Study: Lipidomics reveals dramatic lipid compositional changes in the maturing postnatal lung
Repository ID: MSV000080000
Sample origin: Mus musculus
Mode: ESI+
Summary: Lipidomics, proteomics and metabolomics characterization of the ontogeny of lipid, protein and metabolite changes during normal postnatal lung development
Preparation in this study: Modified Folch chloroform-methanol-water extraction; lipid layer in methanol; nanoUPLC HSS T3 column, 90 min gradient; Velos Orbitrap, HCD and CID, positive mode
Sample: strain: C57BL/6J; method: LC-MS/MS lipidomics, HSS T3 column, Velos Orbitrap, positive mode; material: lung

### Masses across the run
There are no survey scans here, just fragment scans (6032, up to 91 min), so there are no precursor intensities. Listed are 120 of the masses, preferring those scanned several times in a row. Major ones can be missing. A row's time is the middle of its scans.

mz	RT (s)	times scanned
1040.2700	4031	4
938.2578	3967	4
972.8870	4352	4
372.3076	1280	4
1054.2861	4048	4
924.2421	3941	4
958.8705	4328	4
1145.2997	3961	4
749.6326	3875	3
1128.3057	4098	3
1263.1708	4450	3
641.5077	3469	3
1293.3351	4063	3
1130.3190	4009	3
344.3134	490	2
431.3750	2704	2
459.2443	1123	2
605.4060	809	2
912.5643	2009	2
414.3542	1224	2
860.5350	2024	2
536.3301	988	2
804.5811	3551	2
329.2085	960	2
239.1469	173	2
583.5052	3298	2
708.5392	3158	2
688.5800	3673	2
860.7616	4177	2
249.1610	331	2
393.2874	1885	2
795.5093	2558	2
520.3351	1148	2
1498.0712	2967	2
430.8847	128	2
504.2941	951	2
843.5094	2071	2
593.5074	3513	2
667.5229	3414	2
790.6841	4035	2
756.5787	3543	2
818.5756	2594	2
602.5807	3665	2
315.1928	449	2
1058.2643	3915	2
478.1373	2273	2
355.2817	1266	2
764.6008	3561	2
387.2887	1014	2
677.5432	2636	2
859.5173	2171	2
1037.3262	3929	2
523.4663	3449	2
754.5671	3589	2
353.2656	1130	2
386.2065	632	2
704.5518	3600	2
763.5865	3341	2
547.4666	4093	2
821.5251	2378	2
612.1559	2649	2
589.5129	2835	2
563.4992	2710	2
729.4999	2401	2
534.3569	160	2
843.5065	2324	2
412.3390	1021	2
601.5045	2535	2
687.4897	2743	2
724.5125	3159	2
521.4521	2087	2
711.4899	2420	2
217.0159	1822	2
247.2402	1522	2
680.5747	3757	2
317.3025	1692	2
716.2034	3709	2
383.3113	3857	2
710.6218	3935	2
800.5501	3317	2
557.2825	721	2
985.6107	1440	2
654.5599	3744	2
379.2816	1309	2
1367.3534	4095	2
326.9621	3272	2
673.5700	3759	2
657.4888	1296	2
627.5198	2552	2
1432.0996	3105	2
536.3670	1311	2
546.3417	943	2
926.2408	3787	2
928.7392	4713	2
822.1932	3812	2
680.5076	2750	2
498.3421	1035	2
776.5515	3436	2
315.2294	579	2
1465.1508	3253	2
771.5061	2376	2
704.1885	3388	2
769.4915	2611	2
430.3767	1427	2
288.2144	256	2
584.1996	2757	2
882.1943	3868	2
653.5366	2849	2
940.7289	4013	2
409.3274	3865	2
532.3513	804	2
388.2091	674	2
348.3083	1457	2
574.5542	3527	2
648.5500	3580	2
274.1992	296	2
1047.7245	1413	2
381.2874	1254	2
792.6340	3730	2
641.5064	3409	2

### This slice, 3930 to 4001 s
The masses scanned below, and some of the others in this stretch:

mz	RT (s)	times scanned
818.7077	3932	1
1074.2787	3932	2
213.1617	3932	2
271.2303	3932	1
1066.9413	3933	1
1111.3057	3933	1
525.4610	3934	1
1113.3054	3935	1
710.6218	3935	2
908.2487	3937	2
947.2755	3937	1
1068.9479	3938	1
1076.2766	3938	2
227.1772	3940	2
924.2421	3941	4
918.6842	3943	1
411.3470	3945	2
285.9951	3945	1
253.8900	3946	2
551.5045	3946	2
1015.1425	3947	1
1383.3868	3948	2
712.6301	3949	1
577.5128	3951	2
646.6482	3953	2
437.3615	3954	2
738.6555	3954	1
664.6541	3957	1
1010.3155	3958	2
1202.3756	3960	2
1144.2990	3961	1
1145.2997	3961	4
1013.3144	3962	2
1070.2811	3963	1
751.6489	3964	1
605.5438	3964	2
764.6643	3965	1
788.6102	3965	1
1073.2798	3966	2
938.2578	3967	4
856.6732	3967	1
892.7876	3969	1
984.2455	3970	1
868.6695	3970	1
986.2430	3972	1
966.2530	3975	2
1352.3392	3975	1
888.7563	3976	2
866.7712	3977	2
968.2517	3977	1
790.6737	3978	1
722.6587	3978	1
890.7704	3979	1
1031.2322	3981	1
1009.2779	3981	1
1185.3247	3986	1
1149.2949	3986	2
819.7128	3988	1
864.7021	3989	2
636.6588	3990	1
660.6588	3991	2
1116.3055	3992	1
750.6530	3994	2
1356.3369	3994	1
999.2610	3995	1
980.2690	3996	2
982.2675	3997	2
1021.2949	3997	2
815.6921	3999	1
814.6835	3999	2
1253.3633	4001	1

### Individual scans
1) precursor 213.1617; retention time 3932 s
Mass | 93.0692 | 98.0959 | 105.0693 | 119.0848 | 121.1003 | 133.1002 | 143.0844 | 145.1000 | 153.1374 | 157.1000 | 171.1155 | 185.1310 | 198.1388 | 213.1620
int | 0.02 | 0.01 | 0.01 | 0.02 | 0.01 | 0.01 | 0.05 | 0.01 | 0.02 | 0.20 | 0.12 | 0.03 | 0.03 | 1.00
Composition C16H21+; not identified further. Estimated probability 1.00.
Peaks:
- 213.1620: C16H21+ (precursor)
- 198.1388: C15H18+•
- 185.1310: C14H17+ loss of C2H4
- 171.1155: C13H15+ loss of C3H6
- 157.1000: C12H13+ loss of C4H8
- 145.1000: C11H13+ loss of C5H8
- 143.0844: C11H11+ loss of C5H10
- 133.1002: C10H13+ loss of C6H8
- 121.1003: C9H13+ loss of C7H8
- 119.0848: C9H11+ loss of C7H10
- 105.0693: C8H9+
- 93.0692: C7H9+

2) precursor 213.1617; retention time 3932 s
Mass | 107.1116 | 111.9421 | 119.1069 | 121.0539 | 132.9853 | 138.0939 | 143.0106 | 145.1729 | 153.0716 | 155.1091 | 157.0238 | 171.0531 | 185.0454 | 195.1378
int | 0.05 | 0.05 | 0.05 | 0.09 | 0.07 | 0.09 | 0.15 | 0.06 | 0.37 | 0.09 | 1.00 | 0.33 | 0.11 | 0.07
Composition C16H21+; not identified further. This scan alone may not settle the call. Some main peaks are unassigned, so the spectrum may be mixed.

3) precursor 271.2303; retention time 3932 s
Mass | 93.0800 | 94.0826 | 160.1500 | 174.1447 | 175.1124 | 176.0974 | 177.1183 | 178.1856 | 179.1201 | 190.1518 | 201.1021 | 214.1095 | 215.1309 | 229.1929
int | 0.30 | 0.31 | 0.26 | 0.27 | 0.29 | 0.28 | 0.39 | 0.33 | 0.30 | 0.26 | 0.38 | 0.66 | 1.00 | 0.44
Unknown.

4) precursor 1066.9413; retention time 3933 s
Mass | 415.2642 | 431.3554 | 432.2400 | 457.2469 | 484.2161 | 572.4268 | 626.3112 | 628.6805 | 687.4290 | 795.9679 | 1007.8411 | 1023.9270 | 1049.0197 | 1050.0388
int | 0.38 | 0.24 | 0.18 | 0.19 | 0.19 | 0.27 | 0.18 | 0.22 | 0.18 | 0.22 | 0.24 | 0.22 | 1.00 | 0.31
Composition C72H124NO4+; not identified further. Another ion of the same compound would help confirm this. Some main peaks are unassigned, so the spectrum may be mixed.

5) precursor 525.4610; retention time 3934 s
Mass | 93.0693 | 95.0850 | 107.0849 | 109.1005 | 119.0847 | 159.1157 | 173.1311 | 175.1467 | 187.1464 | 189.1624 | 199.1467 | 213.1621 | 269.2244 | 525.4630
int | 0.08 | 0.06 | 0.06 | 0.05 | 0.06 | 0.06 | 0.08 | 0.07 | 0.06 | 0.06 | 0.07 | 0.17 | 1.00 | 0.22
Composition C36H61O2+; not identified further. Estimated probability 1.00. Class: Prenol lipids.
Peaks:
- 525.4630: C36H61O2+ (precursor)
- 269.2244: C20H29+
- 213.1621: C16H21+
- 199.1467: C15H19+
- 189.1624: C14H21+
- 187.1464: C14H19+
- 175.1467: C13H19+
- 173.1311: C13H17+
- 159.1157: C12H15+
- 119.0847: C9H11+
- 109.1005: C8H13+
- 107.0849: C8H11+
- 95.0850: C7H11+
- 93.0693: C7H9+

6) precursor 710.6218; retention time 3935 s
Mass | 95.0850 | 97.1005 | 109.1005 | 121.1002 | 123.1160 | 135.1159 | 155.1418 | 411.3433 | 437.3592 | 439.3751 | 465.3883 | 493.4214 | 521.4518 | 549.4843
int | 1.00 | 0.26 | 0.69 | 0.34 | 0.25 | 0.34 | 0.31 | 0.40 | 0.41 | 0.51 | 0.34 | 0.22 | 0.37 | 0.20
[M+NH4]+ of TG 40:1, C43H80O6 (rule-based lipid annotation).
Peaks:
- 549.4843: C35H65O4+
- 521.4518: C33H61O4+
- 493.4214: C31H57O4+
- 439.3751: C27H51O4+
- 437.3592: C27H49O4+
- 411.3433: C25H47O4+
- 155.1418: C10H19O+
- 135.1159: C10H15+
- 123.1160: C9H15+
- 121.1002: C9H13+
- 109.1005: C8H13+
- 97.1005: C7H13+
- 95.0850: C7H11+

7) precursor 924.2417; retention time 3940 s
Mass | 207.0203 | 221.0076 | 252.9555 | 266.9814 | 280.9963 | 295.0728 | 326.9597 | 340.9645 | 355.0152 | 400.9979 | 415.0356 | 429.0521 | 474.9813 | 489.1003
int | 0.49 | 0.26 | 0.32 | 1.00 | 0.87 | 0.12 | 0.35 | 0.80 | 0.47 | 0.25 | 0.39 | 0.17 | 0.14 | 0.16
Reads as siloxane background ion. This scan alone may not settle the call. Estimated probability 0.93.

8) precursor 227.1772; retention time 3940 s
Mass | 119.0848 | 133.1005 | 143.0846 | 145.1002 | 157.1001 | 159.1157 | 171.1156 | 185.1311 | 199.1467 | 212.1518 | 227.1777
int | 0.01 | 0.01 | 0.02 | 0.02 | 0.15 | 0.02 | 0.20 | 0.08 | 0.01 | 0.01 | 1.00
Composition C17H23+; not identified further. Estimated probability 1.00.
Peaks:
- 227.1777: C17H23+ (precursor)
- 199.1467: C15H19+ loss of C2H4
- 185.1311: C14H17+ loss of C3H6
- 171.1156: C13H15+ loss of C4H8
- 159.1157: C12H15+ loss of C5H8
- 157.1001: C12H13+ loss of C5H10
- 145.1002: C11H13+ loss of C6H10
- 143.0846: C11H11+ loss of C6H12
- 133.1005: C10H13+ loss of C7H10
- 119.0848: C9H11+
Ranked candidates for C17H24O [M+H-H2O]+:
- 1,1,4a,6-tetramethyl-3,4,9,9a-tetrahydro-2H-fluoren-9-ol, Cc1ccc2c(c1)C1(C)CCCC(C)(C)C1C2O, p=24%
- 1,4a,7-trimethyl-2,3,4,9,10,10a-hexahydrophenanthren-1-ol, Cc1ccc2c(c1)CCC1C(C)(O)CCCC21C, p=4%
- 1,4a,6-trimethyl-2,3,4,9,10,10a-hexahydrophenanthren-1-ol, Cc1ccc2c(c1)C1(C)CCCC(C)(O)C1CC2, p=4%
- Cc1ccc2c(c1)CCC(C)(O)CCC1(C)CC21, p=3%
- 1,1,4a,9-tetramethyl-2,3,4,9a-tetrahydrofluoren-9-ol, CC1(C)CCCC2(C)c3ccccc3C(C)(O)C12, p=3%
- something else, p=62%

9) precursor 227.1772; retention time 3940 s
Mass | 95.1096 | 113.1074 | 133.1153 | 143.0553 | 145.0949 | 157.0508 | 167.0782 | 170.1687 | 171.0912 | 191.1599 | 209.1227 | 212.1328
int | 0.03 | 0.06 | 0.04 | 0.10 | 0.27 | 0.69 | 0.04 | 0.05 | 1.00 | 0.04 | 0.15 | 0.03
Composition C17H23+; not identified further. This scan alone may not settle the call. Some main peaks are unassigned, so the spectrum may be mixed.

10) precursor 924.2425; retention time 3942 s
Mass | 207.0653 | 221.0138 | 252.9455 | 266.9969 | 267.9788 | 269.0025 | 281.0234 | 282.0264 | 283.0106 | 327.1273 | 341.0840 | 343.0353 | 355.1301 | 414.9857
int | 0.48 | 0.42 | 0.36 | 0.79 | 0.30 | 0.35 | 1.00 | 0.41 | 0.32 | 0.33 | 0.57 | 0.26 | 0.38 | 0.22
Reads as siloxane background ion. This scan alone may not settle the call. Estimated probability 0.93.

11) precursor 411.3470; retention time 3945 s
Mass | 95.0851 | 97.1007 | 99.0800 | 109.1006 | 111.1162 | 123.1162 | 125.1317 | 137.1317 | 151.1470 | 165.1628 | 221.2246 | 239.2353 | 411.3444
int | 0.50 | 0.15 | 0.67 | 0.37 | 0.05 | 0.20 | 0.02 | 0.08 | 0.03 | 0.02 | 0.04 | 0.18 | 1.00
Small ions: 151.1470 C11H19+, 137.1317 C10H17+, 123.1162 C9H15+, 111.1162 C8H15+, 109.1006 C8H13+, 99.0800 C6H11O+, 97.1007 C7H13+, 95.0851 C7H11+.

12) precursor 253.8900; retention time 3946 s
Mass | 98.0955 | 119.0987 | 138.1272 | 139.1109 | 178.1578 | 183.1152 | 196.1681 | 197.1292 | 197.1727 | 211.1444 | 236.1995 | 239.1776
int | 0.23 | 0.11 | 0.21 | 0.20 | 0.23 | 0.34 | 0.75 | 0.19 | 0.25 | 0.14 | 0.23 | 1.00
No annotation.

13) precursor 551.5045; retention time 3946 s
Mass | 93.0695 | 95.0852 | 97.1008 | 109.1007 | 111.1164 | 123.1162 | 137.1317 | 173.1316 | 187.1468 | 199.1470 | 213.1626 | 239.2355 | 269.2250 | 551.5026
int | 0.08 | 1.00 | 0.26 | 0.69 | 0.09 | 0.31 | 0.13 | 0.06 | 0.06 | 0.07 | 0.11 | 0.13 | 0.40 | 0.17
Small ions: 173.1316 C13H17+, 137.1317 C10H17+, 123.1162 C9H15+, 111.1164 C8H15+, 109.1007 C8H13+, 97.1008 C7H13+, 95.0852 C7H11+, 93.0695 C7H9+.

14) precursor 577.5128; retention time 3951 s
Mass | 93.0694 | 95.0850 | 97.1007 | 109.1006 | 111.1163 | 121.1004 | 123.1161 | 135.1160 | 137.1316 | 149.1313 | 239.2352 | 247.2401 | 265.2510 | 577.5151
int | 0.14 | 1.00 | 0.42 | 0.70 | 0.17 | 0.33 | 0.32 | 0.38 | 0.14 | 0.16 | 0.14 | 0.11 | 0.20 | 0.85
Ion C37H69O4+, likely [M+H-H2O]+ of C37H70O5; structure open. Estimated probability 0.95. Class: Glycerolipids.
Peaks:
- 577.5151: C37H69O4+ (precursor)
- 265.2510: C18H33O+
- 247.2401: C18H31+
- 239.2352: C16H31O+
- 149.1313: C11H17+
- 137.1316: C10H17+
- 135.1160: C10H15+
- 123.1161: C9H15+
- 121.1004: C9H13+
- 111.1163: C8H15+
- 109.1006: C8H13+
- 97.1007: C7H13+
- 95.0850: C7H11+
- 93.0694: C7H9+

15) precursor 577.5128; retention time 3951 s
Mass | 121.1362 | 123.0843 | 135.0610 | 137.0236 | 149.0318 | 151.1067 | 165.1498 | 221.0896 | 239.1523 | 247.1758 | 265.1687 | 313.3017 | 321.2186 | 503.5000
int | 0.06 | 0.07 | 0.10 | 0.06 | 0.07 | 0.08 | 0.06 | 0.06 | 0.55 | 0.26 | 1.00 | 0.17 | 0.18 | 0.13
Composition C37H69O4+; not identified further. This scan alone may not settle the call.

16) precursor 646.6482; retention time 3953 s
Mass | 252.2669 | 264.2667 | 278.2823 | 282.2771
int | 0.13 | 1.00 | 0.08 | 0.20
Reads as inorganic or metal-containing ion. This scan alone may not settle the call. Estimated probability 0.78.

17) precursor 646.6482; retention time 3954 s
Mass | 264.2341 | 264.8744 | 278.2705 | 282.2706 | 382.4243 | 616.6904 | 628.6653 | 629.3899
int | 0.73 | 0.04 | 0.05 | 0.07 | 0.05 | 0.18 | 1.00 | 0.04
Reads as inorganic or metal-containing ion. Estimated probability 0.80.

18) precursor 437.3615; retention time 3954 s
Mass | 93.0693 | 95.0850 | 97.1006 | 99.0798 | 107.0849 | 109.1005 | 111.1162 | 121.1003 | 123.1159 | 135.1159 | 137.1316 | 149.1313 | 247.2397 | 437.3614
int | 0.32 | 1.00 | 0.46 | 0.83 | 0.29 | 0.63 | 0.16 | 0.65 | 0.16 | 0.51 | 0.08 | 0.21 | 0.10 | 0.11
Small ions: 149.1313 C11H17+, 137.1316 C10H17+, 135.1159 C10H15+, 123.1159 C9H15+, 121.1003 C9H13+, 111.1162 C8H15+, 109.1005 C8H13+, 107.0849 C8H11+, 99.0798 C6H11O+, 97.1006 C7H13+, 95.0850 C7H11+, 93.0693 C7H9+.

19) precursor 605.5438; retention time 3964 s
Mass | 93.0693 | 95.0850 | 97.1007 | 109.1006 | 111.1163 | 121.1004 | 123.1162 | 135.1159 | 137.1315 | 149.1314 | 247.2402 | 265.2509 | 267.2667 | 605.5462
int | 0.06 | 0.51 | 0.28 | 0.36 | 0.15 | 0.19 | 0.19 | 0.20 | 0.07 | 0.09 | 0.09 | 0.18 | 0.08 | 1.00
Ion C39H73O4+, likely [M+H-H2O]+ of C39H74O5; structure open. Estimated probability 0.95. Class: Glycerolipids.
Peaks:
- 605.5462: C39H73O4+ (precursor)
- 267.2667: C18H35O+
- 265.2509: C18H33O+
- 247.2402: C18H31+
- 149.1314: C11H17+
- 137.1315: C10H17+
- 135.1159: C10H15+
- 123.1162: C9H15+
- 121.1004: C9H13+
- 111.1163: C8H15+
- 109.1006: C8H13+
- 97.1007: C7H13+
- 95.0850: C7H11+
- 93.0693: C7H9+

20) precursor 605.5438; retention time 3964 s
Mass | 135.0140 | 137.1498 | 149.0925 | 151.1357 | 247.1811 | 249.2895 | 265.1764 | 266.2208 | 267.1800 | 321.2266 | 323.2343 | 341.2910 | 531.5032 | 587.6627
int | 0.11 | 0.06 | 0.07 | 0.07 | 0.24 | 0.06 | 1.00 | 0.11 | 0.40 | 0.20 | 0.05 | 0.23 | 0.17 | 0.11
Composition C39H73O4+; not identified further. This scan alone may not settle the call.

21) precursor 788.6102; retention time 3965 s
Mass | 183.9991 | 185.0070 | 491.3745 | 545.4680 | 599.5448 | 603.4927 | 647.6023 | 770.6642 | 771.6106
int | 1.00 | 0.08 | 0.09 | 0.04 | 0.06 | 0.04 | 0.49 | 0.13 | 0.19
Tentative composition C44H87NO8P+. Estimated probability 0.80. Class: Glycerophospholipids.
Peaks:
- 183.9991: C3H7NO6P+

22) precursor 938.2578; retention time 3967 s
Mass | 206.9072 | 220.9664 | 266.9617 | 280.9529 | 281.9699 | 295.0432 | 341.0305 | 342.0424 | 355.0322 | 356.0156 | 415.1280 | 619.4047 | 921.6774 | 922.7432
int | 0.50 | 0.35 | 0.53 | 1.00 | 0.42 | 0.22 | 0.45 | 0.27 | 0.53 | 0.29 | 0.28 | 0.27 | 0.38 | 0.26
Reads as siloxane background ion. This scan alone may not settle the call. Estimated probability 0.93.

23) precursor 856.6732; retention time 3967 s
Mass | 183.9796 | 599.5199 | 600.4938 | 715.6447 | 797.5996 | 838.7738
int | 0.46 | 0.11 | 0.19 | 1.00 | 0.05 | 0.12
Tentative composition C49H95NO8P+. This scan alone may not settle the call. Estimated probability 0.72.
Peaks:
- 797.5996: C46H86O8P+ loss of C3H9N

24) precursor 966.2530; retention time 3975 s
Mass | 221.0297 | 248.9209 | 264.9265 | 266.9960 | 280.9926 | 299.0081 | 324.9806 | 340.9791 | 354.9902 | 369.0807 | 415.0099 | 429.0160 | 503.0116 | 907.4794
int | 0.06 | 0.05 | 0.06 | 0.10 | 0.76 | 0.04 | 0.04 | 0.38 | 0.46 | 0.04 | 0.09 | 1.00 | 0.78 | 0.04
Reads as siloxane background ion. This scan alone may not settle the call. Estimated probability 0.93.

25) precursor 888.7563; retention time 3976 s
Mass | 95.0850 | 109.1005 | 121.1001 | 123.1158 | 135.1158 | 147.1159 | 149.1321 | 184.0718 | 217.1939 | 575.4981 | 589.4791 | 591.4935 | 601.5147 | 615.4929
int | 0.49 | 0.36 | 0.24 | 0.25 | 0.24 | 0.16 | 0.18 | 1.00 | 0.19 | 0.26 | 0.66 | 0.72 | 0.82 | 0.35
Small ions: 147.1159 C11H15+, 135.1158 C10H15+, 123.1158 C9H15+, 121.1001 C9H13+, 109.1005 C8H13+, 95.0850 C7H11+.

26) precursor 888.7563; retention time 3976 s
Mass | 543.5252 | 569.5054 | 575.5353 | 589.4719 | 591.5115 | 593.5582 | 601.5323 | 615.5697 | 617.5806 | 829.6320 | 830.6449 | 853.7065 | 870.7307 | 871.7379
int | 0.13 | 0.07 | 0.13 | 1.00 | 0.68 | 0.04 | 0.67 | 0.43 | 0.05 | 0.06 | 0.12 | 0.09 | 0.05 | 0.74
Tentative composition C55H102NO7+. This scan alone may not settle the call.

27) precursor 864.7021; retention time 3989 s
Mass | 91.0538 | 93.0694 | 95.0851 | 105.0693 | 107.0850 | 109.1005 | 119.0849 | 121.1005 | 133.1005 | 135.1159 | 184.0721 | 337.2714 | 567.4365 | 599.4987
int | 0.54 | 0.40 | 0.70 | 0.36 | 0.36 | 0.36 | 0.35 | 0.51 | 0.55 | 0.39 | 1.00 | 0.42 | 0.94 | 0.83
Lipid: TG 52:8 (C55H90O6, [M+NH4]+).
Peaks:
- 599.4987: C39H67O4+
- 567.4365: C37H59O4+
- 337.2714: C21H37O3+
- 135.1159: C10H15+
- 133.1005: C10H13+
- 121.1005: C9H13+
- 119.0849: C9H11+
- 109.1005: C8H13+
- 107.0850: C8H11+
- 105.0693: C8H9+
- 95.0851: C7H11+
- 93.0694: C7H9+
- 91.0538: C7H7+

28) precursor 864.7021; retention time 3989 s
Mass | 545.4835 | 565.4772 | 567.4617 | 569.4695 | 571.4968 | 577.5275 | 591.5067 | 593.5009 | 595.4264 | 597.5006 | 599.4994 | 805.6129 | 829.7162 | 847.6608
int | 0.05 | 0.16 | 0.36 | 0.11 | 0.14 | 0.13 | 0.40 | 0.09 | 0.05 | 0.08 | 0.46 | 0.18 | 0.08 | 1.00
Composition C55H94NO6+; not identified further. This scan alone may not settle the call.

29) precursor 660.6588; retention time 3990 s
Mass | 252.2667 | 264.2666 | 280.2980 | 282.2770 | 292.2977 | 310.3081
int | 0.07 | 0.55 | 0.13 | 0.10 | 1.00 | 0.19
Fragments are those of a ceramide. Mass fits Cer 44:1;O2, C44H87NO3, as [M+H-H2O]+.
Peaks:
- 310.3081: C20H40NO+
- 292.2977: C20H38N+
- 282.2770: C18H36NO+
- 280.2980: C19H38N+
- 264.2666: C18H34N+
- 252.2667: C17H34N+

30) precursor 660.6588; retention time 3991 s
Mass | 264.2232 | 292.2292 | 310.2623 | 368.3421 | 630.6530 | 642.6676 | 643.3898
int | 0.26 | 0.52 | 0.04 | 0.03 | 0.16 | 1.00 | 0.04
Tentative composition C44H86NO2+. This scan alone may not settle the call. Some main peaks are unassigned, so the spectrum may be mixed.

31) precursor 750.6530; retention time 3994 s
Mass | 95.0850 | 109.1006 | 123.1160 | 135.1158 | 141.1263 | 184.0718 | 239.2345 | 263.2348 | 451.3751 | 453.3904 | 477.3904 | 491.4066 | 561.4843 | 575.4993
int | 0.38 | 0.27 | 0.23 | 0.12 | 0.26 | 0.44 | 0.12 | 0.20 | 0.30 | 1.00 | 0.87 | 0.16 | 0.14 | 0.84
Lipid: TG 43:2 (C46H84O6, [M+NH4]+).
Peaks:
- 575.4993: C37H67O4+
- 561.4843: C36H65O4+
- 491.4066: C31H55O4+
- 477.3904: C30H53O4+
- 453.3904: C28H53O4+
- 451.3751: C28H51O4+
- 263.2348: C18H31O+
- 239.2345: C16H31O+
- 141.1263: C9H17O+
- 135.1158: C10H15+
- 123.1160: C9H15+
- 109.1006: C8H13+
- 95.0850: C7H11+

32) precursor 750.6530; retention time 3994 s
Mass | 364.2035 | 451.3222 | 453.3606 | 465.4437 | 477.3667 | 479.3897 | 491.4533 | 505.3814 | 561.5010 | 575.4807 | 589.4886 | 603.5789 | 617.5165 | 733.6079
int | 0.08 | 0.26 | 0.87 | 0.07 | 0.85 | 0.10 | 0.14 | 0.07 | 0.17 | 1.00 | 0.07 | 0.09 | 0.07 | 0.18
Composition C46H88NO6+; not identified further. This scan alone may not settle the call. Some main peaks are unassigned, so the spectrum may be mixed.

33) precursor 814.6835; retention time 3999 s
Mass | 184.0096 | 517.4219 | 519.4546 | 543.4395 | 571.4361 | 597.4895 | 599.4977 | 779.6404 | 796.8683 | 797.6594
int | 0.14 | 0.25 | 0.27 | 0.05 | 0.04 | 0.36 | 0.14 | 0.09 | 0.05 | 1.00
triacylglycerol; TG 48:5; C51H88O6; [M+NH4]+. Only the total of carbons and double bonds is known.
Peaks:
- 797.6594: C51H89O6+ loss of NH3
- 599.4977: C39H67O4+
- 517.4219: C33H57O4+

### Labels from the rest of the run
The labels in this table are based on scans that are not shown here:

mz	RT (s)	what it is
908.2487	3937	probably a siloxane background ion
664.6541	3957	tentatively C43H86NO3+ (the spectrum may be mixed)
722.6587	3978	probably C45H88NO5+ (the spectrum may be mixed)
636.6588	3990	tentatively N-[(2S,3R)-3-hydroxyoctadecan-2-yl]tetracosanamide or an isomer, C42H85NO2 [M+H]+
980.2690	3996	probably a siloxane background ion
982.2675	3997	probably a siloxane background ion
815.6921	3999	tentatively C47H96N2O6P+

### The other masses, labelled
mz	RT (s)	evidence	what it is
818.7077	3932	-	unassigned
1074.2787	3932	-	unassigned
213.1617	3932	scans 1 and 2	C16H21+
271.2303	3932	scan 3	unassigned
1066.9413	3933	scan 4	probably C72H124NO4+ (the spectrum may be mixed)
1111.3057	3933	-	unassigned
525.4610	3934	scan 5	C36H61O2+
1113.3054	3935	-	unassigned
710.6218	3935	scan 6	TG 40:1, C43H80O6 [M+NH4]+
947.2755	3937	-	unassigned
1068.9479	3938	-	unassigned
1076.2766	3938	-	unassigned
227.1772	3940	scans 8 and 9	C17H23+
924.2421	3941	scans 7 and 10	probably a siloxane background ion
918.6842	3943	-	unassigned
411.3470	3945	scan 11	unassigned
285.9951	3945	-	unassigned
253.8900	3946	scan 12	unassigned
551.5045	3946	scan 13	unassigned
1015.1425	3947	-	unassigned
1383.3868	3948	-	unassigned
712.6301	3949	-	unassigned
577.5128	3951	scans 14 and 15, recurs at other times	probably C37H70O5 [M+H-H2O]+ (perhaps background, or a peak's tail)
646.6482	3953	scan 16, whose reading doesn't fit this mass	unassigned
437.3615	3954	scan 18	unassigned
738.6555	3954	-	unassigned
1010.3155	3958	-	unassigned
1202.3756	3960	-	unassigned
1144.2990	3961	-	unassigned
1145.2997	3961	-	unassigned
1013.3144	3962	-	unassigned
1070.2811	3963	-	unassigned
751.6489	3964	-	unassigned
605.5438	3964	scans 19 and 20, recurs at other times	probably C39H74O5 [M+H-H2O]+ (perhaps background, or a peak's tail)
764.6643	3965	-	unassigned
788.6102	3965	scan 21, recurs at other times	tentatively C44H87NO8P+ (perhaps background, or a peak's tail)
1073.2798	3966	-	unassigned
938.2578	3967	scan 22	probably a siloxane background ion
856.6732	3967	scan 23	tentatively C49H95NO8P+
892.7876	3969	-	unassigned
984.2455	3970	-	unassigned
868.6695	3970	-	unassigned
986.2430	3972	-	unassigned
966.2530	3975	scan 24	probably a siloxane background ion
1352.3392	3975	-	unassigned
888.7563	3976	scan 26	tentatively C55H102NO7+
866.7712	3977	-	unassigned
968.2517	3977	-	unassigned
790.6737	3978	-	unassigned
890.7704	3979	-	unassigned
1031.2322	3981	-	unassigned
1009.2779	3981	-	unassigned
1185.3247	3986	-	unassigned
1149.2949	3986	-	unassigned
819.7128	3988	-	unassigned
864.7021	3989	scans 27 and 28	TG 52:8, C55H90O6 [M+NH4]+
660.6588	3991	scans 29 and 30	Cer 44:1;O2, C44H87NO3 [M+H-H2O]+
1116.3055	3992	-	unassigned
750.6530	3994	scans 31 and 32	TG 43:2, C46H84O6 [M+NH4]+
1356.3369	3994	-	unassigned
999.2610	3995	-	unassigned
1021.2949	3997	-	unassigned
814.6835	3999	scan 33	TG 48:5, C51H88O6 [M+NH4]+
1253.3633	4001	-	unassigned